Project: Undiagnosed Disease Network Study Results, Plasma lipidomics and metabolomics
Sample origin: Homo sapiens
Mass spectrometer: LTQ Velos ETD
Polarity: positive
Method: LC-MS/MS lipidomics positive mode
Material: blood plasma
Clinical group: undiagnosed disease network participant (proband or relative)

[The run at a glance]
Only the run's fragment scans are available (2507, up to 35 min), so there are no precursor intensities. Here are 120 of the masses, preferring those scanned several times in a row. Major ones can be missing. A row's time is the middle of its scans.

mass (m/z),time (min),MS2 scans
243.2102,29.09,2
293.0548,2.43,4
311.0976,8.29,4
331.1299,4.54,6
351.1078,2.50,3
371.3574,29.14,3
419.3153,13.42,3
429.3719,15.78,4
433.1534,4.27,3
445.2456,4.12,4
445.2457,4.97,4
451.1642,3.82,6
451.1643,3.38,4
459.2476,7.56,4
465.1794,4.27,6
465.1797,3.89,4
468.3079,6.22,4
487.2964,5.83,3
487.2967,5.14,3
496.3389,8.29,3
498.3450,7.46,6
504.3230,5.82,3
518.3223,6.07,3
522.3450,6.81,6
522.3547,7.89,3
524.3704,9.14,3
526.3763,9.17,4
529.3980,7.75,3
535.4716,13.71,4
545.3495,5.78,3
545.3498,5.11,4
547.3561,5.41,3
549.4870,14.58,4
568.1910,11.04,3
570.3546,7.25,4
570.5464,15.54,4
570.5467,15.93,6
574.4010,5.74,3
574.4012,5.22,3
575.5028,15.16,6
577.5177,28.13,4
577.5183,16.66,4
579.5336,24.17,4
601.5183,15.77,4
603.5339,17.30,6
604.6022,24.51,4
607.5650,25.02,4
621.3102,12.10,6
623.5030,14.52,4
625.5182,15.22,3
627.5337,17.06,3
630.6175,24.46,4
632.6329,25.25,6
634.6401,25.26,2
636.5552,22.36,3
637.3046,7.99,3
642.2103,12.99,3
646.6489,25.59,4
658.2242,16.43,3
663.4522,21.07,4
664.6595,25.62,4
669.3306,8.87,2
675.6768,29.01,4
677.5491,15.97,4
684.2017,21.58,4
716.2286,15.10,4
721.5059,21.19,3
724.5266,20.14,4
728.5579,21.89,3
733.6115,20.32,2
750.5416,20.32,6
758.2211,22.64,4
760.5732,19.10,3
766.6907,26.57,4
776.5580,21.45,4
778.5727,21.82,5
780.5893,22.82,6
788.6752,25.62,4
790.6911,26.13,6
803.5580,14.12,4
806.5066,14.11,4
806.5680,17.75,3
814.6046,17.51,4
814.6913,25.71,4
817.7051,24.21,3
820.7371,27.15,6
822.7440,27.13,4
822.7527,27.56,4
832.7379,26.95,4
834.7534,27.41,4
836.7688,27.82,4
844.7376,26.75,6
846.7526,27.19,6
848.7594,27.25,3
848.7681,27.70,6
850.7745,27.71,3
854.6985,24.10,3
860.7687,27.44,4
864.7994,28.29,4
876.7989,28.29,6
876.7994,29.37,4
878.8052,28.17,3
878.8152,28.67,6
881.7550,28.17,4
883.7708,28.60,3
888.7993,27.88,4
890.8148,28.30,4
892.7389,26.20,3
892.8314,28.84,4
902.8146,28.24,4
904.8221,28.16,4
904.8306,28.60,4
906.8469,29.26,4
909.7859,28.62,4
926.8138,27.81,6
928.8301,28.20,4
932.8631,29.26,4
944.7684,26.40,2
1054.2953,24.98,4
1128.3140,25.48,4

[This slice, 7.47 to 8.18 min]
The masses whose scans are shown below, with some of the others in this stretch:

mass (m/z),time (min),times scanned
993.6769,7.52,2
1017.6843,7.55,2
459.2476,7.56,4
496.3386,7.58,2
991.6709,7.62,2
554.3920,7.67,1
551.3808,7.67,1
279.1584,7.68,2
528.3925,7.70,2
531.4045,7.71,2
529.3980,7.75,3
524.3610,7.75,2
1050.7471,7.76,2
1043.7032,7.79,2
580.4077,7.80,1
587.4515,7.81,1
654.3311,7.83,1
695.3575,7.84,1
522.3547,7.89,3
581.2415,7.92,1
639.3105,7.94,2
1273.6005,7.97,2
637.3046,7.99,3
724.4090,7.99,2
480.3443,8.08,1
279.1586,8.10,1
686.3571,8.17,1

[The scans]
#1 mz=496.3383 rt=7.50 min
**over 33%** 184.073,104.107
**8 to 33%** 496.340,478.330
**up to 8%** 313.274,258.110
Level 3: LPC 16:0 | C24H50NO7P | [M+H]+.
Annotated peaks: 496.340 C24H51NO7P+ (precursor); 478.330 C24H49NO6P+ (loss of H2O); 184.073 C5H15NO4P+; 104.107 C5H14NO+

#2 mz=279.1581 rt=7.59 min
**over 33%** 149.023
[M+H]+ of C16H22O4; a weak lead is Dibutyl phthalate, CCCCOC(=O)c1ccccc1C(=O)OCCCC or something close to it.
Annotated peaks: 149.023 C8H5O3+

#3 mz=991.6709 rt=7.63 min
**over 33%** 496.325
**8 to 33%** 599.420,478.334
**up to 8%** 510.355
Comes out with scan 1, and together they fit one molecule, C24H50NO7P, as [M+H]+ there and [2M+H]+ here. That would make the ion C48H101N2O14P2+.
Annotated peaks: 599.420 C30H65O7P2+; 510.355 C25H53NO7P+

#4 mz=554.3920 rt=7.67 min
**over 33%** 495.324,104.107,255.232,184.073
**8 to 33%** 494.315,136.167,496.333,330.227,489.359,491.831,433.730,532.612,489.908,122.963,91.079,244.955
Best ion formula, uncertain: C26H57N3O7P+. This scan alone may not settle the call.

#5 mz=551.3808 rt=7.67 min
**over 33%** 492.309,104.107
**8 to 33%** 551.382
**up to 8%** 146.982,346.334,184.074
Neutral losses: C3H9N to 492.309. By mass alone: 104.107 C5H14NO+.

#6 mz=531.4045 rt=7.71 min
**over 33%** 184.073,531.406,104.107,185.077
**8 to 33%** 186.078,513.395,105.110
Neutral losses: H2O to 513.395. By mass alone: 104.107 C5H14NO+.

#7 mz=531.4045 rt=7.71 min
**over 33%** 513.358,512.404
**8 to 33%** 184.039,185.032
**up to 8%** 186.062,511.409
Best ion formula, uncertain: C33H55O5+. This scan alone may not settle the call. Some main peaks are unassigned, so the spectrum may be mixed.

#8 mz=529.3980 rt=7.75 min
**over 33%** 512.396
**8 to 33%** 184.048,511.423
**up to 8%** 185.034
Best ion formula, uncertain: C32H53N2O4+. This scan alone may not settle the call.
Annotated peaks: 512.396 C32H52N2O3+•; 184.048 C7H8N2O4+•

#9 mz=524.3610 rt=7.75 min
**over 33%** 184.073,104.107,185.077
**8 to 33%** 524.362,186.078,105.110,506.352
Ion formula C26H53NO7P+; adduct and structure open. Likely class: Glycerophospholipids. The selected precursor is its M+2 isotope peak.

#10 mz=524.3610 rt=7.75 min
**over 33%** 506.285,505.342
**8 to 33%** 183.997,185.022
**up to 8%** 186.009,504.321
Ion formula C26H53NO7P+; adduct and structure open. The selected precursor is its M+2 isotope peak.

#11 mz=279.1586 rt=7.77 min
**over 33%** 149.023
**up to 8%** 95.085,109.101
[M+H]+ of C16H22O4; a weak lead is Dibutyl phthalate, CCCCOC(=O)c1ccccc1C(=O)OCCCC or something close to it.
Annotated peaks: 149.023 C8H5O3+; 95.085 C7H11+

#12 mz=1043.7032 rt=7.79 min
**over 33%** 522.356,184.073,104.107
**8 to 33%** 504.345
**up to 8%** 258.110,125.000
Ion formula C52H105N2O14P2+; adduct and structure open.
Annotated peaks: 184.073 C5H15NO4P+; 104.107 C5H14NO+

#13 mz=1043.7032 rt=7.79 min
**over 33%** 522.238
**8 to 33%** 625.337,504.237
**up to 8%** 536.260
Ion formula C52H105N2O14P2+; adduct and structure open. This scan alone may not settle the call. Some main peaks are unassigned, so the spectrum may be mixed.

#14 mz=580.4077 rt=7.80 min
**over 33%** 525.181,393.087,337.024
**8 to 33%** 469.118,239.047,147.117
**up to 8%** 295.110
Best ion formula, uncertain: C28H59N3O7P+. This scan alone may not settle the call. Some main peaks are unassigned, so the spectrum may be mixed.

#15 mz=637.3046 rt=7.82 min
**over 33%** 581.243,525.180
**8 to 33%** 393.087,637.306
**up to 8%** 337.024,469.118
Best ion formula, uncertain: C33H51O8P2+. This ion alone may not settle the call.
Annotated peaks: 637.306 C33H51O8P2+ (precursor); 581.243 C29H43O8P2+ (loss of C4H8); 525.180 C25H35O8P2+; 393.087 C15H23O8P2+; 337.024 C11H15O8P2+

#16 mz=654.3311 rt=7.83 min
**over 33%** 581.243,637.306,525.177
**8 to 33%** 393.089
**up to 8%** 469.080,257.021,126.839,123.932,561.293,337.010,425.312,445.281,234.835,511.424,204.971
Best ion formula, uncertain: C33H54NO8P2+.
Annotated peaks: 637.306 C33H51O8P2+ (loss of NH3); 581.243 C29H43O8P2+ (loss of C4H11N)
Structure candidates for C33H50O8P2 [M+NH4]+, most likely first: CC(C)(C)c1ccc(OP2(=O)OCC3(CO2)COP(=O)(Oc2ccc(C(C)(C)C)cc2C(C)(C)C)OC3)c(C(C)(C)C)c1: 0.33; none of these: 0.67

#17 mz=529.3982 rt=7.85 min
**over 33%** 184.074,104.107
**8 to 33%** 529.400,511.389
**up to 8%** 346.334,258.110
Neutral losses: H2O to 511.389. Candidate ion formulas, none certain: C32H53N2O4+, score 0.79. If right, neutral C32H52N2O4, [M+H]+. Assuming C32H53N2O4+: fragment formulas: 511.389 C32H51N2O3+, 104.107 C5H14NO+.

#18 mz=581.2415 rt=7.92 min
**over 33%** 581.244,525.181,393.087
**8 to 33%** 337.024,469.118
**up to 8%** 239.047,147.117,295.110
Neutral losses: C4H8 to 525.181. By mass alone: 147.117 C11H15+. Candidate ion formulas, none certain: C29H43O8P2+, score 0.28.

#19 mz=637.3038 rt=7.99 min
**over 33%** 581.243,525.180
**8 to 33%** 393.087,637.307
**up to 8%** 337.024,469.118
Best ion formula, uncertain: C33H51O8P2+. This ion alone may not settle the call.
Annotated peaks: 637.307 C33H51O8P2+ (precursor); 581.243 C29H43O8P2+ (loss of C4H8); 525.180 C25H35O8P2+; 393.087 C15H23O8P2+; 337.024 C11H15O8P2+

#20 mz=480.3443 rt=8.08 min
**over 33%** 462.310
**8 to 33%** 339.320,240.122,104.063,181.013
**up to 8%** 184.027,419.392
Best ion formula, uncertain: C24H51NO6P+.

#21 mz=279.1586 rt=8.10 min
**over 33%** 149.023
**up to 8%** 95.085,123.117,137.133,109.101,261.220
Ion C16H23O4+, likely [M+H]+ of C16H22O4; structure open. Likely class: Benzene and substituted derivatives.
Annotated peaks: 149.023 C8H5O3+; 137.133 C10H17+; 123.117 C9H15+; 109.101 C8H13+; 95.085 C7H11+

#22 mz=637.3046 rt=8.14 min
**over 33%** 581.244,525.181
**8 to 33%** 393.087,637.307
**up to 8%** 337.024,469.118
Best ion formula, uncertain: C33H51O8P2+. This ion alone may not settle the call.
Annotated peaks: 637.307 C33H51O8P2+ (precursor); 581.244 C29H43O8P2+ (loss of C4H8); 525.181 C25H35O8P2+; 393.087 C15H23O8P2+; 337.024 C11H15O8P2+

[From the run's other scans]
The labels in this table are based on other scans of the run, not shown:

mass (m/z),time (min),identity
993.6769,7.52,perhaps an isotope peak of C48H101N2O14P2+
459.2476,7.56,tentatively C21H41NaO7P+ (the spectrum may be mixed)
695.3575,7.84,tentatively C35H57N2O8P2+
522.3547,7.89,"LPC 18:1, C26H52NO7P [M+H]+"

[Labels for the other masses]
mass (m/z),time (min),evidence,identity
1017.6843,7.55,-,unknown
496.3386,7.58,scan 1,"LPC 16:0, C24H50NO7P [M+H]+"
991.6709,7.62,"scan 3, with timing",probably [2M+H]+ of the molecule that gives 496.3386 (LPC 16:0)
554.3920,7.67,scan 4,tentatively C26H57N3O7P+
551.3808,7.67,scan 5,unknown
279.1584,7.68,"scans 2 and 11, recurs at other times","tentatively Dibutyl phthalate or an isomer, C16H22O4 [M+H]+, usually a lab contaminant (perhaps background, or a peak's tail)"
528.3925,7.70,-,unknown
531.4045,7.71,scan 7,tentatively C33H55O5+ (the spectrum may be mixed)
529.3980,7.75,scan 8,tentatively C32H53N2O4+
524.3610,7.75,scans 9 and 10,perhaps an isotope peak of C26H53NO7P+
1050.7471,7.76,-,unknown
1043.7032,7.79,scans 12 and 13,C52H105N2O14P2+
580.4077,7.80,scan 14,tentatively C28H59N3O7P+ (the spectrum may be mixed)
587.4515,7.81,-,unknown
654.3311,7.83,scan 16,tentatively C33H54NO8P2+
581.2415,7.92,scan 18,unknown
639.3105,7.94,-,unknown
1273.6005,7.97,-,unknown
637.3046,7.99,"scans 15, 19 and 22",tentatively C33H51O8P2+
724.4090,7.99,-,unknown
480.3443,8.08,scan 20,tentatively C24H51NO6P+
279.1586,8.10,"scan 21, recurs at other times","probably C16H22O4 [M+H]+ (perhaps background, or a peak's tail)"
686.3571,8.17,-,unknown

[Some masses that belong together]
- At 7.58 min, 2 masses probably come from one molecule, LPC 16:0 (C24H50NO7P): 496.3386 [M+H]+ and 991.6709 [2M+H]+.